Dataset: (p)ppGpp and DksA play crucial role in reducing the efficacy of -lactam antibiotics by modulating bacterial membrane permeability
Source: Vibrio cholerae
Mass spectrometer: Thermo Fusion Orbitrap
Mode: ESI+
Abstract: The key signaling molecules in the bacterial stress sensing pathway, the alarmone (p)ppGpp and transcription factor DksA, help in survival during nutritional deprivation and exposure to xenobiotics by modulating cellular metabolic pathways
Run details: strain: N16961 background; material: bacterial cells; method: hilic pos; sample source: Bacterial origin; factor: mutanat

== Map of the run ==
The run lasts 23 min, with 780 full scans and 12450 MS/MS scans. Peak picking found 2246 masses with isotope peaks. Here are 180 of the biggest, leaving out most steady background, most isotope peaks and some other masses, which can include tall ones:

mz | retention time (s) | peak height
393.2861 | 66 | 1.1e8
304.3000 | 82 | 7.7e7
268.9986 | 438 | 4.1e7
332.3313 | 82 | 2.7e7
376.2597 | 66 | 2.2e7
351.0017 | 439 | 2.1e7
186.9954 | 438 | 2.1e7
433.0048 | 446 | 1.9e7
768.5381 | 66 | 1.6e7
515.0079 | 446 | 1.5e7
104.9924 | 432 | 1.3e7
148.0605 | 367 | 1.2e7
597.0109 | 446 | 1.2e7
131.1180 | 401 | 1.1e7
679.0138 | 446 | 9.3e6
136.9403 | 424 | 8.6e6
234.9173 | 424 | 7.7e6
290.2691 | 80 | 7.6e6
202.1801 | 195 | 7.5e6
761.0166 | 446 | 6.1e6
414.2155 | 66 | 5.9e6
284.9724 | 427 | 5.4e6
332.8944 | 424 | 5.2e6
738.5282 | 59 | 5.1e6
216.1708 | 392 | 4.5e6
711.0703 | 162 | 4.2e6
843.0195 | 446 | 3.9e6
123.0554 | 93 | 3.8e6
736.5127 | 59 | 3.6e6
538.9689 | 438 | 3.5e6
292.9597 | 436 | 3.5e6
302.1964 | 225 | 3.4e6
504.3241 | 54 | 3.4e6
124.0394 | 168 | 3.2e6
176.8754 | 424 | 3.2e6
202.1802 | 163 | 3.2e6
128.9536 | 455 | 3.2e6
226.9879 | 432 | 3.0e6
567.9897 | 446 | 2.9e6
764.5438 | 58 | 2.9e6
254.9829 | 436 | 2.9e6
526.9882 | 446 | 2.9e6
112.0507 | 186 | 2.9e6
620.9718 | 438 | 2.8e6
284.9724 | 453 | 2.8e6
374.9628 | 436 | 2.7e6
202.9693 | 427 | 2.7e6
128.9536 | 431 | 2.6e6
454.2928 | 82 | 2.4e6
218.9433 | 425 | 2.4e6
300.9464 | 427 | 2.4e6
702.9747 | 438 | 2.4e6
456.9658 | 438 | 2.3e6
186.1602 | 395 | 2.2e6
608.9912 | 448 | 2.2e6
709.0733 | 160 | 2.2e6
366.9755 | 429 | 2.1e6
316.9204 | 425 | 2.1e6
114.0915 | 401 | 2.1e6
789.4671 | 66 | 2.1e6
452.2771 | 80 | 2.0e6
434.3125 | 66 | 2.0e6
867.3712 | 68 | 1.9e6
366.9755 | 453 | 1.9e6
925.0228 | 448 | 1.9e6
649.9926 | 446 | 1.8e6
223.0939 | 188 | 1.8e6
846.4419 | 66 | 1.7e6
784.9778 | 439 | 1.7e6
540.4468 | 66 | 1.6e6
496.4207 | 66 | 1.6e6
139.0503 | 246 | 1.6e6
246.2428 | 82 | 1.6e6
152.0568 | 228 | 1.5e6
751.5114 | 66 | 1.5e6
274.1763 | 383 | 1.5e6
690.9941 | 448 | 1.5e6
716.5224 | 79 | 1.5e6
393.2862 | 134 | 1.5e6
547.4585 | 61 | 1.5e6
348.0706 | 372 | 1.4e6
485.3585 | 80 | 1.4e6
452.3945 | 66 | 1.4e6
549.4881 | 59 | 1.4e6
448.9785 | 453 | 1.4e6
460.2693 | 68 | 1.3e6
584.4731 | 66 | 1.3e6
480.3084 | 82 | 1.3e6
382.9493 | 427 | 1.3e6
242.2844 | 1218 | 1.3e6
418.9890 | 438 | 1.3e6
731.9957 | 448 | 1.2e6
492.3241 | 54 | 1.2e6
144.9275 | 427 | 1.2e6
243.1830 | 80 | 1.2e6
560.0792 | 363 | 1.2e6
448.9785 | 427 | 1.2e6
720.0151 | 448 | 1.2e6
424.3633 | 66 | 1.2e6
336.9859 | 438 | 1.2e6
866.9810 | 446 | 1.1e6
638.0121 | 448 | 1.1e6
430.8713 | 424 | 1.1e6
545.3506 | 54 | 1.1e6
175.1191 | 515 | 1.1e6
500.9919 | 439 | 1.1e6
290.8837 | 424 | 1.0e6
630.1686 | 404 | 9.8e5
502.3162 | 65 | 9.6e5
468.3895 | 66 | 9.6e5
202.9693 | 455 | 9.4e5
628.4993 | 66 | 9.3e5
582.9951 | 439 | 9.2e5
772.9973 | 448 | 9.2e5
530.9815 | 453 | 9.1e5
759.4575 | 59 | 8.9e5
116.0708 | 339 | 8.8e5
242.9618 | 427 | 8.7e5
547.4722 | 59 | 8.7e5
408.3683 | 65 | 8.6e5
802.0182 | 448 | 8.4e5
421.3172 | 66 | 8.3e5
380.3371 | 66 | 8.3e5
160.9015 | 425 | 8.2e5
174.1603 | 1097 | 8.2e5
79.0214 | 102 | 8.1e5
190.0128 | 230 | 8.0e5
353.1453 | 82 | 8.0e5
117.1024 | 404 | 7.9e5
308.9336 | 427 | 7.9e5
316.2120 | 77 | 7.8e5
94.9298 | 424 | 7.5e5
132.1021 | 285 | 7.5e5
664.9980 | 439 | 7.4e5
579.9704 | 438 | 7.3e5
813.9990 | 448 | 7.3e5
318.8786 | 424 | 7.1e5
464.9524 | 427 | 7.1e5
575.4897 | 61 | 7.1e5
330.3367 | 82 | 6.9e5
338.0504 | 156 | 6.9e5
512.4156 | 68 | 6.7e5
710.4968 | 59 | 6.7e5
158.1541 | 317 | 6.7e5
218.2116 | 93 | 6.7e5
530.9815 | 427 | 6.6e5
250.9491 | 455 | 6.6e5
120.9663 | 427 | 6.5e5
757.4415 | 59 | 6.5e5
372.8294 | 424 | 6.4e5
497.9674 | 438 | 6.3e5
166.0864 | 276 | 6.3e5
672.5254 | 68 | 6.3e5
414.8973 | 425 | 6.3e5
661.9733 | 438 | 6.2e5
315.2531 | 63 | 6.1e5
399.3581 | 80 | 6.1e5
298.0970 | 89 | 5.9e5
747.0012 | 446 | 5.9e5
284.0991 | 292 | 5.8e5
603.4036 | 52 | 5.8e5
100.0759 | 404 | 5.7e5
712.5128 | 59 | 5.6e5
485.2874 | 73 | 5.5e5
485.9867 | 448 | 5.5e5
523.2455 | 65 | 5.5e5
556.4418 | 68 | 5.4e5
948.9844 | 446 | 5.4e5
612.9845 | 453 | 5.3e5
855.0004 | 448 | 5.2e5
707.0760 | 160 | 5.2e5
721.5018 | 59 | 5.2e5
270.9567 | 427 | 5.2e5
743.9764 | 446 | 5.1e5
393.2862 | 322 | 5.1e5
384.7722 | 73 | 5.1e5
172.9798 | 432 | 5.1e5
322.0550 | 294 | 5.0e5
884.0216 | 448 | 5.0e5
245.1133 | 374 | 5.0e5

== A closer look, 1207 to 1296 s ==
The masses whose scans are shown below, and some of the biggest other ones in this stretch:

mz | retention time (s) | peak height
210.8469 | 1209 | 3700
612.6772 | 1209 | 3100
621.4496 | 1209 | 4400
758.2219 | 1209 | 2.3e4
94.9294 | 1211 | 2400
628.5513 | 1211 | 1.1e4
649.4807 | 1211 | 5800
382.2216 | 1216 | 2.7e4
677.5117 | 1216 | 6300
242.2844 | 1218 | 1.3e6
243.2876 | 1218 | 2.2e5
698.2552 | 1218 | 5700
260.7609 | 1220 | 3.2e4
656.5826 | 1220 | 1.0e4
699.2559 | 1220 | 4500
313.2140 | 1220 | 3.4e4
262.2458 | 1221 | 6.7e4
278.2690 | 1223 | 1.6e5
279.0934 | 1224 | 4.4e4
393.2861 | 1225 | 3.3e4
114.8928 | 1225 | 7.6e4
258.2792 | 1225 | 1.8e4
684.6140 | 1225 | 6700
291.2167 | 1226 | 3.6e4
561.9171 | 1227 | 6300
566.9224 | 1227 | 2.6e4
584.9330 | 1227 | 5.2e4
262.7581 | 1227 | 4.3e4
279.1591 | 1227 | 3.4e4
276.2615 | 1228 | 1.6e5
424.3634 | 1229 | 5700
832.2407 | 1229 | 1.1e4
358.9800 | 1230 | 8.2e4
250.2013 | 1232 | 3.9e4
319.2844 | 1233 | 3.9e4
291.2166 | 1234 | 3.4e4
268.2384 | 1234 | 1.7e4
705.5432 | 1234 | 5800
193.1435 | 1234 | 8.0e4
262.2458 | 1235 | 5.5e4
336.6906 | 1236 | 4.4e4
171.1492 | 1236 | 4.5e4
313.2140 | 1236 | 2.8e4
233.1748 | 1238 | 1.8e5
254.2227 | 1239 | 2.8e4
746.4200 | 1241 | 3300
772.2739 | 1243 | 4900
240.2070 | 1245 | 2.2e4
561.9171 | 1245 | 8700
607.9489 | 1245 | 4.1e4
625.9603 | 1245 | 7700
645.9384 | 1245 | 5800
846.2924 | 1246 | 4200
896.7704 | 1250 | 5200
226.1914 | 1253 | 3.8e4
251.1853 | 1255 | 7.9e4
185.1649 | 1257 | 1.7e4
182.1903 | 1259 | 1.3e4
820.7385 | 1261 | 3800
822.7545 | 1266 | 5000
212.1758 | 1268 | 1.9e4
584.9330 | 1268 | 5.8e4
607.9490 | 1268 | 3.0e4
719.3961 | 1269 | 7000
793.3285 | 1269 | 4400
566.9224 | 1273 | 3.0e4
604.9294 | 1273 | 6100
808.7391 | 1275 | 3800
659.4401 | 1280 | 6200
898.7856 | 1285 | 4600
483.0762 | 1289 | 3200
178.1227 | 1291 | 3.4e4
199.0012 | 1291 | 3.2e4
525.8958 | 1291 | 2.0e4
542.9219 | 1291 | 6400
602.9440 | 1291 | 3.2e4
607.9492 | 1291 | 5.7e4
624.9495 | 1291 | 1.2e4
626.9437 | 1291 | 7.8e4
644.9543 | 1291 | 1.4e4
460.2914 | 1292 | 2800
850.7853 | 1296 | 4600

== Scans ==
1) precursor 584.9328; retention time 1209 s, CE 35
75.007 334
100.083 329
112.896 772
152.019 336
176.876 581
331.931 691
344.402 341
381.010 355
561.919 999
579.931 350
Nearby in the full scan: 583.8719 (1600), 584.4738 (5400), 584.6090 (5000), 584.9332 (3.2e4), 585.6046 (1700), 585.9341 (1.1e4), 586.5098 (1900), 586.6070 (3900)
Likely inorganic or metal-containing ion. (p = 0.65)

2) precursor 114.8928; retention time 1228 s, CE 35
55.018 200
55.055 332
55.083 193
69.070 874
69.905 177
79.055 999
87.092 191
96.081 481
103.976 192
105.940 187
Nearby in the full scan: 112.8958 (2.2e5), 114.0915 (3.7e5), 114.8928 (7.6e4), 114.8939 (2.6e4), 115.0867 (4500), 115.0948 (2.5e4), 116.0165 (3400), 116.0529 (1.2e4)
Formula: undetermined. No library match.

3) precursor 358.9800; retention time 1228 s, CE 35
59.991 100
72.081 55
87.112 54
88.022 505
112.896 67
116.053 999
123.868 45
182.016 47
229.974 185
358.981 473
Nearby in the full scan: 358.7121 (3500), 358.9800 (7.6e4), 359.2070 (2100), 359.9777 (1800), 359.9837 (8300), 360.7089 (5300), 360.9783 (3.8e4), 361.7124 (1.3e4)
Probably not a sample metabolite as such: aluminium adduct ion, AlC15H8O7S+. (p = 0.62)

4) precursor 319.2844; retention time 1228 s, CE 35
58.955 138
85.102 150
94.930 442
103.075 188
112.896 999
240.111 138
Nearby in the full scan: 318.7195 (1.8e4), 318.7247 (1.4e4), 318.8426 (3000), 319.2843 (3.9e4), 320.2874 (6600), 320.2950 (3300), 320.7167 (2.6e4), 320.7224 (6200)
Tentative composition C18H39O4+. This ion alone may not settle the call. Some main peaks are unassigned, so the spectrum may be mixed.

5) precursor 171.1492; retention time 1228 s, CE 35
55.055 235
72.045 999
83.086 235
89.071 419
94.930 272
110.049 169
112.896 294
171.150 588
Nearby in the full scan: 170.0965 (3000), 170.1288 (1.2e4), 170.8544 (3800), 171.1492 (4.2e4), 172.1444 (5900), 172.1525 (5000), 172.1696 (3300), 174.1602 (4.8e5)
[M+H]+ of C9H18N2O; best candidate, uncertain: 3-Cyclohexyl-1,1-dimethylurea, CN(C)C(=O)NC1CCCCC1. (p = 0.60).
Annotated peaks: 55.055: C4H7+; 72.045: C3H6NO+ (loss of C6H13N); 83.086: C6H11+ (loss of C3H8N2O); 89.071: C3H9N2O+ (loss of C6H10); 171.150: C9H19N2O+ (precursor)
Ranked candidates for C9H18N2O [M+H]+: 3-Cyclohexyl-1,1-dimethylurea, CN(C)C(=O)NC1CCCCC1 (60%); N,N,4,4,6-pentamethyl-5,6-dihydro-1,3-oxazin-2-amine, CC1CC(C)(C)N=C(N(C)C)O1 (5%); none of these (35%)

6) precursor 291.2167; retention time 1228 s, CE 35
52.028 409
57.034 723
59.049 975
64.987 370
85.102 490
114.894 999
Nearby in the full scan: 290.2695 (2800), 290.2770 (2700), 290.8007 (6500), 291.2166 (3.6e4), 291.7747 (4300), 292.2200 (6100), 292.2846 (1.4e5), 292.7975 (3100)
Tentative composition C15H31O5+. A better scan would help confirm this. (p = 0.78).
Annotated peaks: 57.034: C3H5O+; 59.049: C3H7O+; 85.102: C6H13+

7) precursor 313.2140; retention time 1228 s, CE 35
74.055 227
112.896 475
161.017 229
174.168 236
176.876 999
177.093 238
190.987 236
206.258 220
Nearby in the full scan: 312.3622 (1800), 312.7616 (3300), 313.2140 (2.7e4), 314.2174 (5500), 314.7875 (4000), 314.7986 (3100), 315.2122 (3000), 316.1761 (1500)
The ion is C16H34KO3+. This ion alone may not settle the call. Some main peaks are unassigned, so the spectrum may be mixed.

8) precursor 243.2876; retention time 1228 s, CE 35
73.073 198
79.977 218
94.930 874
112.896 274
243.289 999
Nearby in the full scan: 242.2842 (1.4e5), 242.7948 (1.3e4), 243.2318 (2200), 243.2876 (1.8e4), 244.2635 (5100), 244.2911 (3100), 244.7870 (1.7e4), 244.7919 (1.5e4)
The ion is C16H36N+. What was isolated is the M+1 isotope of that ion.

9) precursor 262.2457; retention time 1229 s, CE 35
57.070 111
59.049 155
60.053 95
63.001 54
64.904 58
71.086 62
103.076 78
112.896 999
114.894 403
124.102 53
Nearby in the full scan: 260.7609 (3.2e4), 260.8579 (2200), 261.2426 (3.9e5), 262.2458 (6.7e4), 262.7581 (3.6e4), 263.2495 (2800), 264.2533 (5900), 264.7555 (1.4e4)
The ion is C15H33O3+. What was isolated is the M+1 isotope of that ion.

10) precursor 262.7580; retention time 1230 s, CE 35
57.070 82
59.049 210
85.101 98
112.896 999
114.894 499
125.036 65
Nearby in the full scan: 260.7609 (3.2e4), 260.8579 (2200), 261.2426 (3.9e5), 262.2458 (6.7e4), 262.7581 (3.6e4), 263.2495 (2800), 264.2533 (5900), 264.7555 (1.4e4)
Likely inorganic or metal-containing ion. A better scan would help confirm this. (p = 0.78) The spectrum may be mixed.

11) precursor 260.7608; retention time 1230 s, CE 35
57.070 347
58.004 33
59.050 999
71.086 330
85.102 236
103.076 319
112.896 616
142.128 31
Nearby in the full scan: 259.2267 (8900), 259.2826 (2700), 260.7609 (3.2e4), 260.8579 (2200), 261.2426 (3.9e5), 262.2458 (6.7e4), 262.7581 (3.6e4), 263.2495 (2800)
Formula: undetermined. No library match. The spectrum may be mixed.

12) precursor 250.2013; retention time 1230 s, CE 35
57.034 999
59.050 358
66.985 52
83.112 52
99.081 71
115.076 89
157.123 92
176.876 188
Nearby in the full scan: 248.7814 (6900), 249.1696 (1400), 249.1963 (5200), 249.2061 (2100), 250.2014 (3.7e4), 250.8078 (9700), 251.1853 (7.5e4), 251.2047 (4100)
Tentative composition C12H28NO4+. (p = 0.67).
Annotated peaks: 57.034: C3H5O+; 59.050: C3H7O+; 99.081: C6H11O+; 115.076: C6H11O2+; 157.123: C9H17O2+
Ranked candidates for C12H24O4 [M+NH4]+: C=CCOCC(C)OCC(C)OCC(C)O (31%); 2-[2-(2-prop-2-enoxypropoxy)propoxy]propan-1-ol, C=CCOC(C)COC(C)COC(C)CO (5%); none of these (64%)

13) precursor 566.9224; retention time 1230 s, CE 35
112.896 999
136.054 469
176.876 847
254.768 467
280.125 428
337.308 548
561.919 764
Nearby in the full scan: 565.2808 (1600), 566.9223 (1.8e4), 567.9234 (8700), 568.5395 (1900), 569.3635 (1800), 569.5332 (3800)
Likely inorganic or metal-containing ion. (p = 0.65)

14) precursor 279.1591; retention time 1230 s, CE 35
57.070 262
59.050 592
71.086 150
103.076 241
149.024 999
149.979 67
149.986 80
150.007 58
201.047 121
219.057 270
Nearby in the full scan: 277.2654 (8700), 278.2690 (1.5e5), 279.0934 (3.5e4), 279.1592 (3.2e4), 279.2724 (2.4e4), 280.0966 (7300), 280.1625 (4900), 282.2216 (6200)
Likely formula C16H22O4 ([M+H]+, ion C16H23O4+). (p = 0.81) Likely class: Benzene and substituted derivatives. The spectrum may be mixed.
Annotated peaks: 57.070: C4H9+; 59.050: C3H7O+; 71.086: C5H11+; 103.076: C5H11O2+; 149.024: C8H5O3+
Ranked candidates for C16H22O4 [M+H]+: Octyl hydrogen phthalate, CCCCCCCCOC(=O)c1ccccc1C(=O)O (15%); Dibutyl phthalate, CCCCOC(=O)c1ccccc1C(=O)OCCCC (6%); Diisobutyl phthalate, CC(C)COC(=O)c1ccccc1C(=O)OCC(C)C (5%); none of these (74%)

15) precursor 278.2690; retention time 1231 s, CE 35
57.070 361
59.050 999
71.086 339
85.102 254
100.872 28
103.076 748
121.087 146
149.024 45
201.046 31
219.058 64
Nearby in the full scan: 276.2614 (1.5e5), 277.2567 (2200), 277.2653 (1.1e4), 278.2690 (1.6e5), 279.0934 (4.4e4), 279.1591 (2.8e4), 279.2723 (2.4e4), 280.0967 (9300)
[M+NH4]+ of C15H32O3; a weak lead is 1-[2-(2-methoxyethoxy)ethoxy]decane, CCCCCCCCCCOCCOCCOC or something close to it. (p = 0.52). Likely class: Organooxygen compounds.
Annotated peaks: 57.070: C4H9+; 59.050: C3H7O+; 71.086: C5H11+; 85.102: C6H13+; 103.076: C5H11O2+; 121.087: C5H13O3+

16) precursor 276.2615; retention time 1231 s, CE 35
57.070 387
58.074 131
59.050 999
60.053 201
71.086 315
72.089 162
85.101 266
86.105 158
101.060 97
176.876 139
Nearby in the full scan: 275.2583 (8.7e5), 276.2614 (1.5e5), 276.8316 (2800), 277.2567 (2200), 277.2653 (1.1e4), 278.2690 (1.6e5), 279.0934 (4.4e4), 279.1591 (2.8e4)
Likely formula C16H34O3 ([M+H]+, ion C16H35O3+). What was isolated is the M+1 isotope of that ion. (p = 0.92)

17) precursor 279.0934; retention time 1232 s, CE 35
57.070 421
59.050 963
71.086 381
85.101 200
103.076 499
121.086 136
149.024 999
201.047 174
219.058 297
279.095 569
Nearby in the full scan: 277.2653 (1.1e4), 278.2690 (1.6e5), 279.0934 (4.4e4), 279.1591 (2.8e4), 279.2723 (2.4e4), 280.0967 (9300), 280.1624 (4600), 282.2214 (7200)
Tentative composition C18H16OP+. The spectrum may be mixed.

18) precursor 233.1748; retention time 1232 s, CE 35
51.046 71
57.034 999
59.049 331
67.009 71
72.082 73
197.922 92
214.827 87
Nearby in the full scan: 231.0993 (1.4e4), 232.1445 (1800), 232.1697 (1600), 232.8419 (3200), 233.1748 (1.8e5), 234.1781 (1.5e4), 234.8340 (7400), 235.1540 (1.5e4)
Tentative composition C12H25O4+. (p = 0.87).
Annotated peaks: 57.034: C3H5O+; 59.049: C3H7O+
Ranked candidates: Tetrapropylene glycol, CC(O)COC(C)COC(C)COC(C)CO as [M+H-H2O]+ (4%); CC=COCC(C)OCC(C)OCC(C)O as [M+H]+ (3%); CC=COC(C)COCC(C)OCC(C)O as [M+H]+ (in silico) (3%); 3-[3-(3-prop-2-enoxypropoxy)propoxy]propan-1-ol, C=CCOCCCOCCCOCCCO as [M+H]+ (3%); none of these (87%)

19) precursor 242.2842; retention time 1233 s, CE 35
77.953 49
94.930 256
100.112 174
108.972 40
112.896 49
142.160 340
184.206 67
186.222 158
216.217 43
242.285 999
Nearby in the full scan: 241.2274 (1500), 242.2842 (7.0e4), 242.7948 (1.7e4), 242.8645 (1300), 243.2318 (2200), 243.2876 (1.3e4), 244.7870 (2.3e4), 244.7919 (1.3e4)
Likely Tetrabutylammonium, CCCC[N+](CCCC)(CCCC)CCCC (C16H36N, [M]+). (p = 0.88). Likely class: Organonitrogen compounds.
Annotated peaks: 100.112: C6H14N+; 142.160: C9H20N+; 184.206: C12H26N+ (loss of C4H10); 186.222: C12H28N+ (loss of C4H8); 242.285: C16H36N+ (precursor)
Ranked candidates for C16H36N [M]+: Tetrabutylammonium, CCCC[N+](CCCC)(CCCC)CCCC (88%); none of these (12%)

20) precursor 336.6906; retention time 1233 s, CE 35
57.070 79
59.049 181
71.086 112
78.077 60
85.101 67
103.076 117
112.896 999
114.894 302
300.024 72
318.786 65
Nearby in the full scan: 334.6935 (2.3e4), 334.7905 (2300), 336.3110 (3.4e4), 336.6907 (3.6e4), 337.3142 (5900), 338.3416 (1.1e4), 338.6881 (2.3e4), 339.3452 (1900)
Likely inorganic or metal-containing ion. (p = 0.80) The spectrum may be mixed.

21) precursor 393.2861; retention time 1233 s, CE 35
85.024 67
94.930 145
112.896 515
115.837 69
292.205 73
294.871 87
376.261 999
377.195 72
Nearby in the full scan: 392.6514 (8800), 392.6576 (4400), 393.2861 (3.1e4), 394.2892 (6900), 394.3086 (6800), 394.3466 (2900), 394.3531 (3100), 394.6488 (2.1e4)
Tentative composition C21H37N4O3+. A better scan would help confirm this. (p = 0.77).
Annotated peaks: 376.261: C21H34N3O3+ (loss of NH3)

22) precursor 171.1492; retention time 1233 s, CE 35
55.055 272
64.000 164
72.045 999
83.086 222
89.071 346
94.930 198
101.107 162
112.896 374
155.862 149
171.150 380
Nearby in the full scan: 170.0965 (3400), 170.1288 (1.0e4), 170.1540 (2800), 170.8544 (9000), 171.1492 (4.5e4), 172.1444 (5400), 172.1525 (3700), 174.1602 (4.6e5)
[M+H]+ of C9H18N2O; best candidate, uncertain: 3-Cyclohexyl-1,1-dimethylurea, CN(C)C(=O)NC1CCCCC1. (p = 0.59).
Annotated peaks: 55.055: C4H7+; 72.045: C3H6NO+ (loss of C6H13N); 83.086: C6H11+ (loss of C3H8N2O); 89.071: C3H9N2O+ (loss of C6H10); 101.107: C5H13N2+ (loss of C4H6O); 171.150: C9H19N2O+ (precursor)
Ranked candidates for C9H18N2O [M+H]+: 3-Cyclohexyl-1,1-dimethylurea, CN(C)C(=O)NC1CCCCC1 (59%); N,N,4,4,6-pentamethyl-5,6-dihydro-1,3-oxazin-2-amine, CC1CC(C)(C)N=C(N(C)C)O1 (5%); none of these (36%)

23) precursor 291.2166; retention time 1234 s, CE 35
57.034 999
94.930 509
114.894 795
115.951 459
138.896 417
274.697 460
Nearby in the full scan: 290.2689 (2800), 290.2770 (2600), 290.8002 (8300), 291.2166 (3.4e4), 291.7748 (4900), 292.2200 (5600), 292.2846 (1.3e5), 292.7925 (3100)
Tentative composition C15H31O5+. Some main peaks are unassigned, so the spectrum may be mixed.

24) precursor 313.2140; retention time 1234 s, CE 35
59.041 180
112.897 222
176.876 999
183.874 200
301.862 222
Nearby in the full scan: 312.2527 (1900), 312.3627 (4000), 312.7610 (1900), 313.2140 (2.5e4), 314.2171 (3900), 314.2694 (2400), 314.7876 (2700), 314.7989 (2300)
The ion is C16H34KO3+. This ion alone may not settle the call. Some main peaks are unassigned, so the spectrum may be mixed.

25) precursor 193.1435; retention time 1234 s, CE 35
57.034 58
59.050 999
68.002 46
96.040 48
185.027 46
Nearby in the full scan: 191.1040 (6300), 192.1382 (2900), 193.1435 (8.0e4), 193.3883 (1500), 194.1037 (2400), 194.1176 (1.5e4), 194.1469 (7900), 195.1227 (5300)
Likely formula C9H20O4 ([M+H]+, ion C9H21O4+). (p = 0.72).
Annotated peaks: 57.034: C3H5O+; 59.050: C3H7O+

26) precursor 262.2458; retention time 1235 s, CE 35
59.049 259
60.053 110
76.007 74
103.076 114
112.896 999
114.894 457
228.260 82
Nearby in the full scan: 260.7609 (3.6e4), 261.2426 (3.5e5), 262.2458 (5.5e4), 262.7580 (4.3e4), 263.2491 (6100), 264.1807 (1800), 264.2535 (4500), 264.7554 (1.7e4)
The ion is C15H33O3+. What was isolated is the M+1 isotope of that ion.

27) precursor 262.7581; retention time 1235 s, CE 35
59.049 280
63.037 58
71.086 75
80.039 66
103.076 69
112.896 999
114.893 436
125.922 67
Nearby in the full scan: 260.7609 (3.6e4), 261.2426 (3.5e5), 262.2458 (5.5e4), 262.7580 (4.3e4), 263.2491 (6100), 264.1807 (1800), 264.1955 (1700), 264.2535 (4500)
Likely inorganic or metal-containing ion. A better scan would help confirm this. (p = 0.78) The spectrum may be mixed.

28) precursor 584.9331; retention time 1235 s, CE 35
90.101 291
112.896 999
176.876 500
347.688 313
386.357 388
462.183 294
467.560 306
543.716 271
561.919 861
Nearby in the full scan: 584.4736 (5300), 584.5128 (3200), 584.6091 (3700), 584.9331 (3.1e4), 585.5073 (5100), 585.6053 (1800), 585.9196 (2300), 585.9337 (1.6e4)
Likely inorganic or metal-containing ion. (p = 0.65)

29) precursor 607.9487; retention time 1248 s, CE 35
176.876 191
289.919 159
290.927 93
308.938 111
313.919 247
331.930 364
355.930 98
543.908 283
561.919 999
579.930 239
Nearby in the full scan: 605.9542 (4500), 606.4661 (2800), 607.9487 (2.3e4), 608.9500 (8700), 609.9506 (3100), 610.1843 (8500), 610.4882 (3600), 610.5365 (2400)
Likely inorganic or metal-containing ion. (p = 0.65)

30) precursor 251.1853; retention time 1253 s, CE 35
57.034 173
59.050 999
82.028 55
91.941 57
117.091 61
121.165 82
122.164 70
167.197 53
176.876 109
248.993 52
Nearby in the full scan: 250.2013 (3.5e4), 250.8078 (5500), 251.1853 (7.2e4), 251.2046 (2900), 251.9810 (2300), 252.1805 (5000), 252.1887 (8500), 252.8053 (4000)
[M+H]+ of C12H26O5; best candidate, uncertain: Tetrapropylene glycol, CC(O)COC(C)COC(C)COC(C)CO. A better scan would help confirm this. (p = 0.59).
Annotated peaks: 57.034: C3H5O+; 59.050: C3H7O+; 117.091: C6H13O2+
Ranked candidates for C12H26O5 [M+H]+: Tetrapropylene glycol, CC(O)COC(C)COC(C)COC(C)CO (59%); CC(O)COC(C)COCC(C)OCC(C)O (4%); none of these (37%)

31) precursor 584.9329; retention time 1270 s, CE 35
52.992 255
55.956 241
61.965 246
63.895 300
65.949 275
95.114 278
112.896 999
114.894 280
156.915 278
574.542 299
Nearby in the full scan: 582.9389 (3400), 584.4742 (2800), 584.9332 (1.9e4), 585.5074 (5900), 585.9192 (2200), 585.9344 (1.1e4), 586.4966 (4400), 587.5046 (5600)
Likely inorganic or metal-containing ion. (p = 0.65)

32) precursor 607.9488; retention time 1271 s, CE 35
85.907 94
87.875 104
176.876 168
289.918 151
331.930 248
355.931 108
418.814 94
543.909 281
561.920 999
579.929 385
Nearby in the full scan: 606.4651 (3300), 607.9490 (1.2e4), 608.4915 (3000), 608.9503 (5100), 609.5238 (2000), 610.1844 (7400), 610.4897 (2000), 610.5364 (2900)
Likely inorganic or metal-containing ion. (p = 0.65)

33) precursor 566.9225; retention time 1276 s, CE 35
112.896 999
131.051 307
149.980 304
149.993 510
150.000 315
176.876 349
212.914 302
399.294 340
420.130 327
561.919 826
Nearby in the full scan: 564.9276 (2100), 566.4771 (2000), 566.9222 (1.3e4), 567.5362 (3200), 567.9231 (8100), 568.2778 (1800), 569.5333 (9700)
Likely inorganic or metal-containing ion. (p = 0.65)

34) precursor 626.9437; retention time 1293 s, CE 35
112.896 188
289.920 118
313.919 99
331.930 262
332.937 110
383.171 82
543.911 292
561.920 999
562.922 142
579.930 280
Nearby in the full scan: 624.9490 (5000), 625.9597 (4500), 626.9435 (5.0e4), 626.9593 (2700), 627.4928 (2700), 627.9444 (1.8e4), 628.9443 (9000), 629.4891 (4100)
Likely inorganic or metal-containing ion. (p = 0.80)

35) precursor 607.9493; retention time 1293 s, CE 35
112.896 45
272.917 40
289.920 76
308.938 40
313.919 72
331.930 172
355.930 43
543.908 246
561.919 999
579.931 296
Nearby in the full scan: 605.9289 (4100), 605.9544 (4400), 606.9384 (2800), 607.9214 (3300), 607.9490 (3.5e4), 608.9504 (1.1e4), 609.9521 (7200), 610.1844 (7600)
Likely inorganic or metal-containing ion. (p = 0.80)

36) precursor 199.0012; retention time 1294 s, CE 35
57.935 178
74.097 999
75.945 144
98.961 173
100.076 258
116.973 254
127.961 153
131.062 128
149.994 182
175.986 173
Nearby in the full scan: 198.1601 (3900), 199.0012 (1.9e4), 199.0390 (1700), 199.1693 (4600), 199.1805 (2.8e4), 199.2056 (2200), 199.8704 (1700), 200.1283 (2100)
Probably not a sample metabolite as such: nickel adduct ion, NiC6H9N2O2+. (p = 0.73) The spectrum may be mixed.

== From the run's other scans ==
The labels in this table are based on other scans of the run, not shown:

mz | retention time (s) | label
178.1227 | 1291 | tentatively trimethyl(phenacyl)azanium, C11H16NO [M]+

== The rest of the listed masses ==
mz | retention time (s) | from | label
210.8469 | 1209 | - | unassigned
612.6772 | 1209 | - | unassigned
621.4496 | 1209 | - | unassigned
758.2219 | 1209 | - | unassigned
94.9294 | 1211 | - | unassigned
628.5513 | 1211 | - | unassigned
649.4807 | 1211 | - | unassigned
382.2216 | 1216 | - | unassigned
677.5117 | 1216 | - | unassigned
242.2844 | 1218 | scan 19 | likely Tetrabutylammonium, C16H36N [M]+, usually a lab contaminant
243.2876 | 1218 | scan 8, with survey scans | probably an isotope peak of 242.2844
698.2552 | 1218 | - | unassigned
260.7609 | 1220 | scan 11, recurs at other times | unassigned (perhaps background, or a peak's tail)
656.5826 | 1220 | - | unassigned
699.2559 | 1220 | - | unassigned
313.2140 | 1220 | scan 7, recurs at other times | probably C16H34KO3+ (the spectrum may be mixed) (perhaps background, or a peak's tail)
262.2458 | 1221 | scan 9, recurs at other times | perhaps an isotope peak of C15H33O3+ (perhaps background, or a peak's tail)
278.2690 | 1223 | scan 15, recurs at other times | tentatively 1-[2-(2-methoxyethoxy)ethoxy]decane or an isomer, C15H32O3 [M+NH4]+, usually a lab contaminant (perhaps background, or a peak's tail)
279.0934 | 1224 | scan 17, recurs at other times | tentatively C18H16OP+ (the spectrum may be mixed) (perhaps background, or a peak's tail)
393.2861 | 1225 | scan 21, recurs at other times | tentatively C21H37N4O3+ (perhaps background, or a peak's tail)
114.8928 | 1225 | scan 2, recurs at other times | unassigned (perhaps background, or a peak's tail)
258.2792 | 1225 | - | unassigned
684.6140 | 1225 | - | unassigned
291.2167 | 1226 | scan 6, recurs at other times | tentatively C15H31O5+ (perhaps background, or a peak's tail)
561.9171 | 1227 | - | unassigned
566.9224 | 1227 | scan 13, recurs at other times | probably an inorganic or metal-containing ion (perhaps background, or a peak's tail)
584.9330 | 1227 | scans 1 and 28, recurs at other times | probably an inorganic or metal-containing ion (perhaps background, or a peak's tail)
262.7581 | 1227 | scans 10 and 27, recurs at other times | probably an inorganic or metal-containing ion (perhaps background, or a peak's tail)
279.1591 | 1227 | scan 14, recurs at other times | probably C16H22O4 [M+H]+ (the spectrum may be mixed) (perhaps background, or a peak's tail)
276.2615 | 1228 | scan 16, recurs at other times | perhaps an isotope peak of C16H35O3+ (perhaps background, or a peak's tail)
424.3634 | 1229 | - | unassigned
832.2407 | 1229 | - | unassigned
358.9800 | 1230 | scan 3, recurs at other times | probably an aluminium adduct ion (perhaps background, or a peak's tail)
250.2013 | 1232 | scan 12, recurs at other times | tentatively C12H28NO4+ (perhaps background, or a peak's tail)
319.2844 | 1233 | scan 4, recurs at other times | tentatively C18H39O4+ (the spectrum may be mixed) (perhaps background, or a peak's tail)
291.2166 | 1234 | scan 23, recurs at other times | tentatively C15H31O5+ (the spectrum may be mixed) (perhaps background, or a peak's tail)
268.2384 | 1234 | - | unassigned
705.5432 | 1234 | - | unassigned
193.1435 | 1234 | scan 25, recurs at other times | probably C9H20O4 [M+H]+ (perhaps background, or a peak's tail)
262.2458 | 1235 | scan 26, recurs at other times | perhaps an isotope peak of C15H33O3+ (perhaps background, or a peak's tail)
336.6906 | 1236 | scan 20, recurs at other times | probably an inorganic or metal-containing ion (perhaps background, or a peak's tail)
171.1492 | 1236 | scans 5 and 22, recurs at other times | tentatively 3-Cyclohexyl-1,1-dimethylurea, C9H18N2O [M+H]+ (perhaps background, or a peak's tail)
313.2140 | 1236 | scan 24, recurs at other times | probably C16H34KO3+ (the spectrum may be mixed) (perhaps background, or a peak's tail)
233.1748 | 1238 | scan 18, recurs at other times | tentatively C12H25O4+ (perhaps background, or a peak's tail)
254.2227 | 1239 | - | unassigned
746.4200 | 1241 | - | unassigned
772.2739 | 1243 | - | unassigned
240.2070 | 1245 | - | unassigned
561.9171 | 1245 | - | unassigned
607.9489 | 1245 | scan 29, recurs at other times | probably an inorganic or metal-containing ion (perhaps background, or a peak's tail)
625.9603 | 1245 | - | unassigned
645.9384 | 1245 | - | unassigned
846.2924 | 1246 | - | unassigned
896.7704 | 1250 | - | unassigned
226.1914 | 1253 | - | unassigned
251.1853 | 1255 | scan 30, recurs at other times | tentatively Tetrapropylene glycol, C12H26O5 [M+H]+, usually a lab contaminant (perhaps background, or a peak's tail)
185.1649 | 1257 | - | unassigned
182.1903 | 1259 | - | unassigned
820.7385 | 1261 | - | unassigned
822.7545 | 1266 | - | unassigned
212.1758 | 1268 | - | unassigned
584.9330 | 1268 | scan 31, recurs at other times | probably an inorganic or metal-containing ion (perhaps background, or a peak's tail)
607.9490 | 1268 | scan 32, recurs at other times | probably an inorganic or metal-containing ion (perhaps background, or a peak's tail)
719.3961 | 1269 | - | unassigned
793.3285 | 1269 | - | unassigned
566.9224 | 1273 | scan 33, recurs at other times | probably an inorganic or metal-containing ion (perhaps background, or a peak's tail)
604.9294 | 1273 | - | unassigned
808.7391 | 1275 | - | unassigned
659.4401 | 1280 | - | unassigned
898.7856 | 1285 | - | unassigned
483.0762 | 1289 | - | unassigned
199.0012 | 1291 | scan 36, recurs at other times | probably a nickel adduct ion (perhaps background, or a peak's tail)
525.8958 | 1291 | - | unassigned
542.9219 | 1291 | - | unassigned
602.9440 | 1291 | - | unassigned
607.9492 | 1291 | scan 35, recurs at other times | probably an inorganic or metal-containing ion (perhaps background, or a peak's tail)
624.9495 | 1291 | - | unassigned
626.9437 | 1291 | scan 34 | probably an inorganic or metal-containing ion
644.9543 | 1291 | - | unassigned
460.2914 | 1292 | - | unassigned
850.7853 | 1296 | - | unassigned